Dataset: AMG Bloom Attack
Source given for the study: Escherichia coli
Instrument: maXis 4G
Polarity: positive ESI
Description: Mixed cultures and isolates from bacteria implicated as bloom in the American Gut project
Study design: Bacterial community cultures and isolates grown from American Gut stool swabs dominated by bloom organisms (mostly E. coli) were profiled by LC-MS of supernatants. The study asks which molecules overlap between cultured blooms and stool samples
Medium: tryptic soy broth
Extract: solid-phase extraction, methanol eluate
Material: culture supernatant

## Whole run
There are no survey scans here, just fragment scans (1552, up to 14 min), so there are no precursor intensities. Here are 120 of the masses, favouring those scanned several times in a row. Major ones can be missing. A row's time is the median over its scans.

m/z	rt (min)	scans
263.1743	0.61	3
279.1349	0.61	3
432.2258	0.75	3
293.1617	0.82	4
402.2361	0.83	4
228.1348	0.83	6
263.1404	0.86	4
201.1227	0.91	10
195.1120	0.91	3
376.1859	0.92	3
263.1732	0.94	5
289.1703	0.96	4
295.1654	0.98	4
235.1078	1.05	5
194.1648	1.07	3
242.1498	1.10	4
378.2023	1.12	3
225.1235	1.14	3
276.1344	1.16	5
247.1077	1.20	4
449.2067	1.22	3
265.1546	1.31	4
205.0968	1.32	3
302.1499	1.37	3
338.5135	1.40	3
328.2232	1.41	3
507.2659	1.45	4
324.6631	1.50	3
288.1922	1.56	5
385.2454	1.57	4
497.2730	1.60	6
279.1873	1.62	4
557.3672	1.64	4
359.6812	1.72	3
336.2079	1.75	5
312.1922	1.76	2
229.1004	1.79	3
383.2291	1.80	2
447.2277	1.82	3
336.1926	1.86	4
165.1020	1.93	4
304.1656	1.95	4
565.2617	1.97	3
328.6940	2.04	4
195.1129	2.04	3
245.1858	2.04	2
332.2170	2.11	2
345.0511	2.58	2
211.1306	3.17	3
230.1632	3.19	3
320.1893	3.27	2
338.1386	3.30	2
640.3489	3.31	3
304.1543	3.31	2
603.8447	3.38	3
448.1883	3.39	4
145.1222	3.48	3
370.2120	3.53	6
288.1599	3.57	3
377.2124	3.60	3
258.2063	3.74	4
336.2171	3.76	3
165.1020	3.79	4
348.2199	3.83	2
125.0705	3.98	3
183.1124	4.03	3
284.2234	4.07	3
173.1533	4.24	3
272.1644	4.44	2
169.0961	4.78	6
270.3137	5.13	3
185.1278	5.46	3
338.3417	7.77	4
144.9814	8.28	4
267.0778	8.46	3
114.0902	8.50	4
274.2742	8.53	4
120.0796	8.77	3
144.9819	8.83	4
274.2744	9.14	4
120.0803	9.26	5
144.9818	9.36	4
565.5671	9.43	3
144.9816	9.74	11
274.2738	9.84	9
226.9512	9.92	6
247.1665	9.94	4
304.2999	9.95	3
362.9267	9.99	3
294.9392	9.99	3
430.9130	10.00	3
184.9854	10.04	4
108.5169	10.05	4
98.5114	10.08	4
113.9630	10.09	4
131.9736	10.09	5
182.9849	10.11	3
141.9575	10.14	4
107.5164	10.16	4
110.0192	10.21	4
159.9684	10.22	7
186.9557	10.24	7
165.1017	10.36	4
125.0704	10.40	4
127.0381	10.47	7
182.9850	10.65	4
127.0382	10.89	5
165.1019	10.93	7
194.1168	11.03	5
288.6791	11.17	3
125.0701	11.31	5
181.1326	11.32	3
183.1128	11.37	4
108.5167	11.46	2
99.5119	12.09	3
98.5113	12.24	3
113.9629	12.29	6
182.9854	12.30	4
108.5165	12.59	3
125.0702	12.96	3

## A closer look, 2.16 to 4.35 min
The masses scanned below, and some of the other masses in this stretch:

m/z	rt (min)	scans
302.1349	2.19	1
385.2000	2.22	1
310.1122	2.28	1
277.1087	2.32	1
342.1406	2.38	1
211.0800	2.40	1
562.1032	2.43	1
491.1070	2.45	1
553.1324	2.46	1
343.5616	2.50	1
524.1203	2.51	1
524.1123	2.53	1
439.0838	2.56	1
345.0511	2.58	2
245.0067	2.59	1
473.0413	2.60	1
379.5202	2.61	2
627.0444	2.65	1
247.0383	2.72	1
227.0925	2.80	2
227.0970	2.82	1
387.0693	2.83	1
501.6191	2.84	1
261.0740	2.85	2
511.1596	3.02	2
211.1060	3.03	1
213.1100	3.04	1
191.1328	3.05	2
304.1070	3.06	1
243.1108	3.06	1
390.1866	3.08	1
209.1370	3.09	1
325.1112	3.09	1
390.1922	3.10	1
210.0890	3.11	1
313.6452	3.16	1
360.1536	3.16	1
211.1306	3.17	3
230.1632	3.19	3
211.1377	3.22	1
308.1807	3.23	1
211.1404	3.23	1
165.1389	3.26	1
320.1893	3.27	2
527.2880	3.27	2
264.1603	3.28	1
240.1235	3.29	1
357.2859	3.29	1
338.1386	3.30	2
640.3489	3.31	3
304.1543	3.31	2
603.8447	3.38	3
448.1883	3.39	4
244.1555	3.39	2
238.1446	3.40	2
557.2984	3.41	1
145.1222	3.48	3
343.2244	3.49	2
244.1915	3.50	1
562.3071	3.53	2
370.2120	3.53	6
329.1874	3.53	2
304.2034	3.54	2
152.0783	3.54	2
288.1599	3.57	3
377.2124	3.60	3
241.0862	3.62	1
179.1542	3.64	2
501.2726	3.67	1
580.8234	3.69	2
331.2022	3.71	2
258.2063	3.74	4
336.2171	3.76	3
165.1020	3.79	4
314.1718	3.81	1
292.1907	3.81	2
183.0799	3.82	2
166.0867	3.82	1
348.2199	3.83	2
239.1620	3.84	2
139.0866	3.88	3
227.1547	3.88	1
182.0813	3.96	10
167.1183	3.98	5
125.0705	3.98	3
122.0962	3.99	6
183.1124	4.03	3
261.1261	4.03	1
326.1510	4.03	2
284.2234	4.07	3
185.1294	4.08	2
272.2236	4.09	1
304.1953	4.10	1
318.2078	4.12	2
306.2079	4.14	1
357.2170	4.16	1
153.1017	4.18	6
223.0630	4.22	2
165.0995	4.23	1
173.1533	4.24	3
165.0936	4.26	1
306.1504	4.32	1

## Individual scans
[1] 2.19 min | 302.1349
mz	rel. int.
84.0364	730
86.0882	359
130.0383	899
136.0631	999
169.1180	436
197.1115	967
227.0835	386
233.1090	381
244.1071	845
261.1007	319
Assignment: No confident formula. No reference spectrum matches.

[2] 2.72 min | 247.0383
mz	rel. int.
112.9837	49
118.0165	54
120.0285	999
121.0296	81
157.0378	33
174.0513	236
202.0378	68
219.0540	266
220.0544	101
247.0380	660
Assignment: Ranked ion formulas (unconfirmed): C8H11N2O5S+ 0.17. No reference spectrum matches.

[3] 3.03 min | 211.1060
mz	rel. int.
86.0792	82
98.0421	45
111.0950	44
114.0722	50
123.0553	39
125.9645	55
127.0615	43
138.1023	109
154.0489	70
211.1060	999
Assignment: No confident formula. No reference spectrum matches.

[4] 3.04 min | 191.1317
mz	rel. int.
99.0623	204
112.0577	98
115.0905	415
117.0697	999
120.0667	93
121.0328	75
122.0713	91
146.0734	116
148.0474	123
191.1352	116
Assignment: Neutral losses: C2H7N to 146.0734. Low-mass fragments fit 117.0697 C9H9+. No confident formula. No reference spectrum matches.

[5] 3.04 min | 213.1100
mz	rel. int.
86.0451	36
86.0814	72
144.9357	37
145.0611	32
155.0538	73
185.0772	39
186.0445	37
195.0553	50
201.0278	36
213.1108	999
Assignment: Neutral losses: C2H4 to 185.0772. No confident formula. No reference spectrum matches.

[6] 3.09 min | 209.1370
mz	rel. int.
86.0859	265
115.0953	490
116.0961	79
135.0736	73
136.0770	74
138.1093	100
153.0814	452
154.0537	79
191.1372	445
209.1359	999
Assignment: No confident formula. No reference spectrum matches.

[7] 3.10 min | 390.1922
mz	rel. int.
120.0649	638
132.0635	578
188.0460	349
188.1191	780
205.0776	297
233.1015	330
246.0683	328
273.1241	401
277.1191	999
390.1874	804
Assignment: Low-mass fragments fit 120.0649 C4H10NO3+. No confident formula. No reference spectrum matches.

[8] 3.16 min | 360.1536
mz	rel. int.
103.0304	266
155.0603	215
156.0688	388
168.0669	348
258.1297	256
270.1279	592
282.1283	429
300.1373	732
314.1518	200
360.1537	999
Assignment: Ranked ion formulas (unconfirmed): C19H20F2N3O2+ 0.68. If right, neutral C19H19F2N3O2, [M+H]+. Under C19H20F2N3O2+: assigned ions: 300.1373 C18H19FNO2+, 103.0304 C3H4FN2O+. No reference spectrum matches.

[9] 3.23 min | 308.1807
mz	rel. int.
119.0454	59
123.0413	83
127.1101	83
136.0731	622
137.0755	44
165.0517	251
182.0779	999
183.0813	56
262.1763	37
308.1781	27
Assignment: Ranked ion formulas (unconfirmed): C12H26N3O6+ 0.72. If right, neutral C12H25N3O6, [M+H]+. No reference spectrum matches.

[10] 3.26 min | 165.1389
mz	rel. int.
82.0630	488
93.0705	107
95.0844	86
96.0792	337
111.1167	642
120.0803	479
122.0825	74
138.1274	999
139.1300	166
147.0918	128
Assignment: Ion C10H17N2+, likely [M+H]+ of C10H16N2; structure open. Estimated probability 0.92.
Peaks: 93.0705: C7H9+ (C3H8N2 lost); 95.0844: C7H11+ (C3H6N2 lost); 111.1167: C8H15+ (C2H2N2 lost); 120.0803: C8H10N+ (C2H7N lost); 138.1274: C9H16N+ (HCN lost)

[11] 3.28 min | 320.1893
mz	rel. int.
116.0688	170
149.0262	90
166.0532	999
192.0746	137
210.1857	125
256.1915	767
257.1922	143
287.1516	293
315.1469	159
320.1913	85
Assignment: Ion C15H30NO4S+, likely [M+H]+ of C15H29NO4S; structure open. Estimated probability 0.99.
Possible structures for C15H29NO4S [M+H]+ (probability): 2-(decanoylamino)-4-methylsulfinylbutanoic acid, CCCCCCCCCC(=O)NC(CCS(C)=O)C(=O)O (in silico): 16%; none of these: 84%
Peaks: 149.0262: C5H9O3S+; 166.0532: C5H12NO3S+; 210.1857: C13H24NO+; 256.1915: C14H26NO3+ (CH4OS lost); 320.1913: C15H30NO4S+ (precursor)

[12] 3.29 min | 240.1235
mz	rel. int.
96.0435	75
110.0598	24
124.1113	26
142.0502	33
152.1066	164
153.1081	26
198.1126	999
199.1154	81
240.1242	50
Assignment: Ion C12H18NO4+, likely [M+H]+ of C12H17NO4; structure open. Estimated probability 0.96.
Peaks: 96.0435: C5H6NO+; 152.1066: C9H14NO+ (C3H4O3 lost); 198.1126: C10H16NO3+ (C2H2O lost); 240.1242: C12H18NO4+ (precursor)

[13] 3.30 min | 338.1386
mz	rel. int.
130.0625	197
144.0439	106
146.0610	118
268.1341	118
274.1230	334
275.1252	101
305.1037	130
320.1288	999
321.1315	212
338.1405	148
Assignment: Ion formula C20H20NO4+; adduct and structure open. Estimated probability 0.98.
Peaks: 144.0439: C9H6NO+; 268.1341: C17H18NO2+ (C3H2O2 lost); 274.1230: C19H16NO+ (CH2O2 + H2O lost); 305.1037: C19H15NO3+•; 320.1288: C20H18NO3+ (H2O lost); 338.1405: C20H20NO4+ (precursor)

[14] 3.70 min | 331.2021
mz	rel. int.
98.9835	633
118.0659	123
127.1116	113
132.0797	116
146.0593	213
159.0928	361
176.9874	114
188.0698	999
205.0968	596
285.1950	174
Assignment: Ion C19H27N2O3+, likely [M+H]+ of C19H26N2O3; structure open. Estimated probability 0.97. Likely class: Carboxylic acids and derivatives.
Peaks: 127.1116: C8H15O+; 132.0797: C9H10N+; 146.0593: C9H8NO+; 188.0698: C11H10NO2+; 205.0968: C11H13N2O2+; 285.1950: C18H25N2O+ (CH2O2 lost)

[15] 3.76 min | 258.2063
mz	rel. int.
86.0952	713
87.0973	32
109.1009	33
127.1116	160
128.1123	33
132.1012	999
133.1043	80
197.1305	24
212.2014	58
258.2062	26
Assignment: Ion C14H28NO3+, likely [M+H]+ of C14H27NO3; structure open. Estimated probability 1.00. Likely class: Carboxylic acids and derivatives.
Possible structures for C14H27NO3 [M+H]+ (probability): Leu-C8:0, CCCCCCCC(=O)NC(CC(C)C)C(=O)O: 14%; 3-methyl-2-(octanoylamino)pentanoic acid, CCCCCCCC(=O)NC(C(=O)O)C(C)CC (in silico): 6%; none of these: 80%
Peaks: 86.0952: C5H12N+; 127.1116: C8H15O+; 132.1012: C6H14NO2+; 212.2014: C13H26NO+ (CH2O2 lost); 258.2062: C14H28NO3+ (precursor)

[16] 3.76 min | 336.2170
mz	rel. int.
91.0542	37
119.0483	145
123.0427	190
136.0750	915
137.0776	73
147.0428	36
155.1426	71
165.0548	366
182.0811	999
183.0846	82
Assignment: C19H29NO4, seen as [M+H]+. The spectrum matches C10:0 N-Acyl Tyrosine, CCCCCCCCCC(=O)NC(Cc1ccc(O)cc1)C(=O)O (MSI level 2).
Peaks: 91.0542: C7H7+ benzyl/tropylium; 119.0483: C8H7O+; 123.0427: C7H7O2+; 136.0750: C8H10NO+ tyrosine immonium; 147.0428: C9H7O2+; 155.1426: C10H19O+; 165.0548: C9H9O3+; 182.0811: C9H12NO3+

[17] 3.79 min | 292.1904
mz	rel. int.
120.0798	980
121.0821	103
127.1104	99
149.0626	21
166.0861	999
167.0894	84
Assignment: [M+H]+ of Phe-C8:0 (C17H25NO3); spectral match. CCCCCCCC(=O)NC(Cc1ccccc1)C(=O)O.
Peaks: 120.0798: C8H10N+ phenylalanine immonium; 127.1104: C8H15O+; 166.0861: C9H12NO2+

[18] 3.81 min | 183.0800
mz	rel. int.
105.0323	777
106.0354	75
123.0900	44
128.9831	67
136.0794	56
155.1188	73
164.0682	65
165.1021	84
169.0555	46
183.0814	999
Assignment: Neutral losses: C6H6 to 105.0323. Ranked ion formulas (unconfirmed): C13H11O+ 0.44. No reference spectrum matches.

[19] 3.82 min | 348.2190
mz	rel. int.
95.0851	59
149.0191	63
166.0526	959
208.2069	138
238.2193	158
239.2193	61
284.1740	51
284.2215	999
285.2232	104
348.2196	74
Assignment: Ion C17H34NO4S+, likely [M+H]+ of C17H33NO4S; structure open. A better scan would help confirm this. Estimated probability 0.82.
Peaks: 95.0851: C7H11+; 166.0526: C5H12NO3S+; 284.2215: C16H30NO3+ (CH4OS lost); 348.2196: C17H34NO4S+ (precursor)

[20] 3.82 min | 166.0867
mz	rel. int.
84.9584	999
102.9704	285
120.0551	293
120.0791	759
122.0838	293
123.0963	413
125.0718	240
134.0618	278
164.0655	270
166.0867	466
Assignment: Ion formula C9H12NO2+; adduct and structure open.

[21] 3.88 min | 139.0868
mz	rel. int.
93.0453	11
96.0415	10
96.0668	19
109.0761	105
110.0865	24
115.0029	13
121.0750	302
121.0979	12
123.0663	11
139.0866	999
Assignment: Ion C7H11N2O+, likely [M+H]+ of C7H10N2O; structure open. Estimated probability 0.91.
Possible structures for C7H10N2O [M+H]+ (probability): 2-(3-methylpyrazin-2-yl)ethanol, Cc1nccnc1CCO: 23%; 2-(6-methylpyrazin-2-yl)ethanol, Cc1cncc(CCO)n1: 21%; 2-(5-methylpyrazin-2-yl)ethanol, Cc1cnc(CCO)cn1: 5%; 3-(2-methyl-1H-imidazol-5-yl)prop-2-en-1-ol, Cc1ncc(C=CCO)[nH]1: 3%; none of these: 48%
Peaks: 109.0761: C6H9N2+ (CH2O lost); 121.0750: C7H9N2+ (H2O lost); 139.0866: C7H11N2O+ (precursor)

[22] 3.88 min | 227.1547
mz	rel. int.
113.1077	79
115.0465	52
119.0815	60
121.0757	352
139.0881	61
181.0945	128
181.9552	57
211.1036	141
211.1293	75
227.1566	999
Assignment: Low-mass fragments fit 121.0757 C7H9N2+. No confident formula. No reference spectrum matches.

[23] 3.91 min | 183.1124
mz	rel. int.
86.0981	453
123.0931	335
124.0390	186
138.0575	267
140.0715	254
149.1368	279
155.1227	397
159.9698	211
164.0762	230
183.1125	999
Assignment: Tentative composition C9H15N2O2+. A better scan would help confirm this.

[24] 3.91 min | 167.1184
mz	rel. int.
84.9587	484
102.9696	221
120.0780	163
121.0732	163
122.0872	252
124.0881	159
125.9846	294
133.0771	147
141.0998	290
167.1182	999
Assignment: Tentative composition C9H15N2O+. A better scan would help confirm this. Much of the strong signal is not assigned to this ion.

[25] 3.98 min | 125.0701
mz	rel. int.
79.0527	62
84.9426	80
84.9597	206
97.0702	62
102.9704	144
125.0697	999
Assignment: Tentative composition C6H9N2O+. A better scan would help confirm this.

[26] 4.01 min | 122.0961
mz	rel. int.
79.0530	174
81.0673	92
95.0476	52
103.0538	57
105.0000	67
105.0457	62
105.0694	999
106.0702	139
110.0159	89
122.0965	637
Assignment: Ion formula C8H12N+; adduct and structure open. Estimated probability 1.00.
Peaks: 79.0530: C6H7+ (C2H5N lost); 105.0694: C8H9+ (NH3 lost); 122.0965: C8H12N+ (precursor)

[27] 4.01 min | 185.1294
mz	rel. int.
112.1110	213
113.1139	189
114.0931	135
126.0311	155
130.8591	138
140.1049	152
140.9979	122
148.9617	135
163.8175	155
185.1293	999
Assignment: Tentative composition C9H17N2O2+. A better scan would help confirm this.

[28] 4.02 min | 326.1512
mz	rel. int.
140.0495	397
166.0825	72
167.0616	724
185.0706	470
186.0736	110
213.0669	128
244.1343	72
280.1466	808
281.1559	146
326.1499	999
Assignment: Ion formula C18H20N3O3+; adduct and structure open. A better scan would help confirm this.

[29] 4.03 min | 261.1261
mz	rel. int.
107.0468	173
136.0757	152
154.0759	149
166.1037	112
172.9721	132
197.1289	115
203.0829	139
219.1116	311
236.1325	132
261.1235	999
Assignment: No confident formula. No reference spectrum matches.

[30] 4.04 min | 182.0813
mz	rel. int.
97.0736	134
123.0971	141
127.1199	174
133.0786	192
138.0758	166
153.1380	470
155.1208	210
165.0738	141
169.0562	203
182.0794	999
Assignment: Ion C9H12NO3+, likely [M+H]+ of C9H11NO3; structure open. Much of the strong signal is not assigned to this ion.

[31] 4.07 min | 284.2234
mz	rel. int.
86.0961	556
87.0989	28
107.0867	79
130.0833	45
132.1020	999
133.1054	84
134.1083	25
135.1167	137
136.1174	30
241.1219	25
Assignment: Ion C16H30NO3+, likely [M+H]+ of C16H29NO3; structure open. A better scan would help confirm this. Estimated probability 0.81.
Peaks: 86.0961: C5H12N+; 132.1020: C6H14NO2+; 135.1167: C10H15+

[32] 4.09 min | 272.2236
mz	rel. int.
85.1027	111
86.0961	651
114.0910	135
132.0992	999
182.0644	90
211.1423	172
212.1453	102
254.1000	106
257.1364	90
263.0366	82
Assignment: Ion C15H30NO3+, likely [M+H]+ of C15H29NO3; structure open. Much of the strong signal is not assigned to this ion.

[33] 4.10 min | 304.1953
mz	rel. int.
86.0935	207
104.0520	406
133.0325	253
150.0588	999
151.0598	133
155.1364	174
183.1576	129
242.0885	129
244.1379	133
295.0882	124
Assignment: Likely 2-(decanoylamino)-4-methylsulfanylbutanoic acid, CCCCCCCCCC(=O)NC(CCSC)C(=O)O or a close isomer (C15H29NO3S, [M+H]+).

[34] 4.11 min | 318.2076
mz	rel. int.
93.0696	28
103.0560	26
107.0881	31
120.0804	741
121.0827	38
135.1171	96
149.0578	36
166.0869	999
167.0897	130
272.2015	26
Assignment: Ion formula C19H28NO3+; adduct and structure open.

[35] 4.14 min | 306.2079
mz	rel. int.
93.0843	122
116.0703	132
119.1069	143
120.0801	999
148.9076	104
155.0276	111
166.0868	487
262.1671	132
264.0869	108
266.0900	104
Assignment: [M+H]+ of C18H27NO3; a weak lead is Phe-C9:0, CCCCCCCCC(=O)NC(Cc1ccccc1)C(=O)O or something close to it. Estimated probability 0.58. Likely class: Carboxylic acids and derivatives.
Possible structures for C18H27NO3 [M+H]+ (probability): N-(7-methyl)octanoyl phenylalanine, CC(C)CCCCCC(=O)NC(Cc1ccccc1)C(=O)O: 18%; Phe-C9:0, CCCCCCCCC(=O)NC(Cc1ccccc1)C(=O)O: 18%; none of these: 64%
Peaks: 116.0703: C5H10NO2+; 119.1069: C6H15O2+; 120.0801: C8H10N+; 166.0868: C9H12NO2+

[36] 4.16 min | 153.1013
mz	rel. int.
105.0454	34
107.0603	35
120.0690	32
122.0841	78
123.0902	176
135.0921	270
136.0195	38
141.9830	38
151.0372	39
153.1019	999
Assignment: Ion C8H13N2O+, likely [M+H]+ of C8H12N2O; structure open. A better scan would help confirm this. Estimated probability 0.74.
Peaks: 105.0454: C6H5N2+; 107.0603: C6H7N2+ (C2H6O lost); 122.0841: C7H10N2+•; 123.0902: C7H11N2+ (CH2O lost); 135.0921: C8H11N2+ (H2O lost); 153.1019: C8H13N2O+ (precursor)

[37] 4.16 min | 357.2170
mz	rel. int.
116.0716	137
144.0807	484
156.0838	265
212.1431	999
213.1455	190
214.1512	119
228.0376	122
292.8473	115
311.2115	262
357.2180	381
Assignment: Ion C21H29N2O3+, likely [M+H]+ of C21H28N2O3; structure open. Estimated probability 0.83.
Peaks: 144.0807: C10H10N+; 212.1431: C15H18N+; 311.2115: C20H27N2O+ (CH2O2 lost); 357.2180: C21H29N2O3+ (precursor)

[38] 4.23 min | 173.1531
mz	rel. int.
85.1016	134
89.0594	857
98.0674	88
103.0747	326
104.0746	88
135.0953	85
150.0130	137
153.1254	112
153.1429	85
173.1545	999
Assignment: Ion C10H21O2+, likely [M+H]+ of C10H20O2; structure open. Estimated probability 0.91.
Possible structures for C10H20O2 [M+H]+ (probability): Capric acid, CCCCCCCCCC(=O)O: 25%; Hexyl butyrate, CCCCCCOC(=O)CCC: 4%; none of these: 71%
Peaks: 85.1016: C6H13+ (C4H8O2 lost); 103.0747: C5H11O2+ (C5H10 lost); 173.1545: C10H21O2+ (precursor)

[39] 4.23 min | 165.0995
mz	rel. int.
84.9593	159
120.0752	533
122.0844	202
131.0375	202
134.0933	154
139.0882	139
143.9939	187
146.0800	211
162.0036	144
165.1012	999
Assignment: No confident formula. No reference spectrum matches.

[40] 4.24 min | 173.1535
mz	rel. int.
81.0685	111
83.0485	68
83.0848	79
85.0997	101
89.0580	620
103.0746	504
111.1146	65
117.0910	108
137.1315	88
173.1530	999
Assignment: Ion formula C10H21O2+; adduct and structure open. A better scan would help confirm this. Estimated probability 0.98.
Peaks: 81.0685: C6H9+; 83.0485: C5H7O+; 83.0848: C6H11+ (C4H10O2 lost); 103.0746: C5H11O2+ (C5H10 lost); 117.0910: C6H13O2+ (C4H8 lost); 137.1315: C10H17+ (2 H2O lost); 173.1530: C10H21O2+ (precursor)

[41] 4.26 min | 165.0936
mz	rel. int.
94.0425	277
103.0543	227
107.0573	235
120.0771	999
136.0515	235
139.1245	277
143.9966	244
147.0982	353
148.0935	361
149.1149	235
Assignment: No confident formula. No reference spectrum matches.

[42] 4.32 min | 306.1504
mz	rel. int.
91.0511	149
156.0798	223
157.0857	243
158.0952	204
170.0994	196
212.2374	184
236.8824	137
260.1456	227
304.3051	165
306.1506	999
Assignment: Low-mass fragments fit 158.0952 C11H12N+, 156.0798 C11H10N+. No confident formula. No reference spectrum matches.

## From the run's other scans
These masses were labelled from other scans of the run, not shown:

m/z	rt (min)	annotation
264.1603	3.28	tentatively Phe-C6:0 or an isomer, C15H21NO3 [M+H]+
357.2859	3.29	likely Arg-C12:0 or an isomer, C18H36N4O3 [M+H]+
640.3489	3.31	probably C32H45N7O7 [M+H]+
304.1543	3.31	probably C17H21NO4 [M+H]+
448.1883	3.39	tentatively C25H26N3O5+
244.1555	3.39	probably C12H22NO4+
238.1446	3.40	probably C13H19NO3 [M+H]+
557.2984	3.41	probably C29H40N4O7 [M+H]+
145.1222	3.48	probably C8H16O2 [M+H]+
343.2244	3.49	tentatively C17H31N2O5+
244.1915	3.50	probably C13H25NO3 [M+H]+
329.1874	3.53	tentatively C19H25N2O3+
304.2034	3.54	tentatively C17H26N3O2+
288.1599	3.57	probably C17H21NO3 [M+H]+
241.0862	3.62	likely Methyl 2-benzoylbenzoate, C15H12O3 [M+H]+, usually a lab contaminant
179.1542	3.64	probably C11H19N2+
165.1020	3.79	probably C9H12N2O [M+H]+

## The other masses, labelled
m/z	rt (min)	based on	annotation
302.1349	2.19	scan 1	not assigned
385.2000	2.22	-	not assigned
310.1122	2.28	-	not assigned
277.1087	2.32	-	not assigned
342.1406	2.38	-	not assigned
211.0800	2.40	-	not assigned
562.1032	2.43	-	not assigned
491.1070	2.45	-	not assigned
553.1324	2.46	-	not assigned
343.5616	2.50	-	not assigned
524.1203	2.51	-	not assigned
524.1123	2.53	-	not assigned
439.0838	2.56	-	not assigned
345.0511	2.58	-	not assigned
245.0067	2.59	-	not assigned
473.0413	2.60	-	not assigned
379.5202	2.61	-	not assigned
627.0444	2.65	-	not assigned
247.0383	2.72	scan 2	not assigned
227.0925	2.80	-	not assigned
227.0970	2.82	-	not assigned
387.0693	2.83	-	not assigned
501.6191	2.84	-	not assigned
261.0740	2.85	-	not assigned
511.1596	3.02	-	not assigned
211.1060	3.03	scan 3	not assigned
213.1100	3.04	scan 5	not assigned
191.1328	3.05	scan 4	not assigned
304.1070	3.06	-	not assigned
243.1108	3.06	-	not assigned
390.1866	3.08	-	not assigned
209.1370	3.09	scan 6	not assigned
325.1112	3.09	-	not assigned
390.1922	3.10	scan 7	not assigned
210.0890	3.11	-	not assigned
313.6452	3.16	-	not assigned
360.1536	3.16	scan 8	not assigned
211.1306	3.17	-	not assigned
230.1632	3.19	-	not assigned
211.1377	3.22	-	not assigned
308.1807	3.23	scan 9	not assigned
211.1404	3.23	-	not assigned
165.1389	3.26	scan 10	probably C10H16N2 [M+H]+
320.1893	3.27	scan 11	probably C15H29NO4S [M+H]+
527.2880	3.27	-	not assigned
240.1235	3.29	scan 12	probably C12H17NO4 [M+H]+
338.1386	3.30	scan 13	C20H20NO4+
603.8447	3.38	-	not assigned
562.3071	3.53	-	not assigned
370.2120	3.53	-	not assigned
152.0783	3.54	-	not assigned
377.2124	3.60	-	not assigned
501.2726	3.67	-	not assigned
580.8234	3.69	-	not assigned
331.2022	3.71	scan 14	probably C19H26N2O3 [M+H]+
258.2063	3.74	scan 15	probably C14H27NO3 [M+H]+
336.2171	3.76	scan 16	putatively C10:0 N-Acyl Tyrosine, C19H29NO4 [M+H]+
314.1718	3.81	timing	probably [M+Na]+ of the molecule that gives 292.1907 (putatively Phe-C8:0)
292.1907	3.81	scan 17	putatively Phe-C8:0, C17H25NO3 [M+H]+
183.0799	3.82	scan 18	not assigned
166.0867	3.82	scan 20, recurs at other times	probably C9H12NO2+ (perhaps background, or a peak's tail)
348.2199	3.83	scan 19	probably C17H33NO4S [M+H]+
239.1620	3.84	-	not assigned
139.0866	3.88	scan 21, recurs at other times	probably C7H10N2O [M+H]+ (perhaps background, or a peak's tail)
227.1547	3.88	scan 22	not assigned
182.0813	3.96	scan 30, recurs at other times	probably C9H11NO3 [M+H]+ (the spectrum may be mixed) (perhaps background, or a peak's tail)
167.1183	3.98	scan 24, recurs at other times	tentatively C9H15N2O+ (the spectrum may be mixed) (perhaps background, or a peak's tail)
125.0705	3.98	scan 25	tentatively C6H9N2O+
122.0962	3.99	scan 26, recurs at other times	C8H12N+ (perhaps background, or a peak's tail)
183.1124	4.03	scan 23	tentatively C9H15N2O2+
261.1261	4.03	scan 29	not assigned
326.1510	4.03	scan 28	probably C18H20N3O3+
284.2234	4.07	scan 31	probably C16H29NO3 [M+H]+
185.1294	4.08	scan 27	tentatively C9H17N2O2+
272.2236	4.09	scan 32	probably C15H29NO3 [M+H]+ (the spectrum may be mixed)
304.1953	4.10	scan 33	likely 2-(decanoylamino)-4-methylsulfanylbutanoic acid or an isomer, C15H29NO3S [M+H]+
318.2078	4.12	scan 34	probably C19H28NO3+
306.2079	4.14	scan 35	tentatively Phe-C9:0 or an isomer, C18H27NO3 [M+H]+
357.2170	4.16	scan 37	probably C21H28N2O3 [M+H]+
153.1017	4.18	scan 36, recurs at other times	probably C8H12N2O [M+H]+ (perhaps background, or a peak's tail)
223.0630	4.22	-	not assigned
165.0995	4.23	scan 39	not assigned
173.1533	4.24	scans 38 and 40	probably C10H20O2 [M+H]+
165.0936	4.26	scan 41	not assigned
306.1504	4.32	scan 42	not assigned

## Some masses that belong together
- At 3.81 min, 2 masses probably come from one molecule, putatively Phe-C8:0 (C17H25NO3): 292.1907 [M+H]+ and 314.1718 [M+Na]+.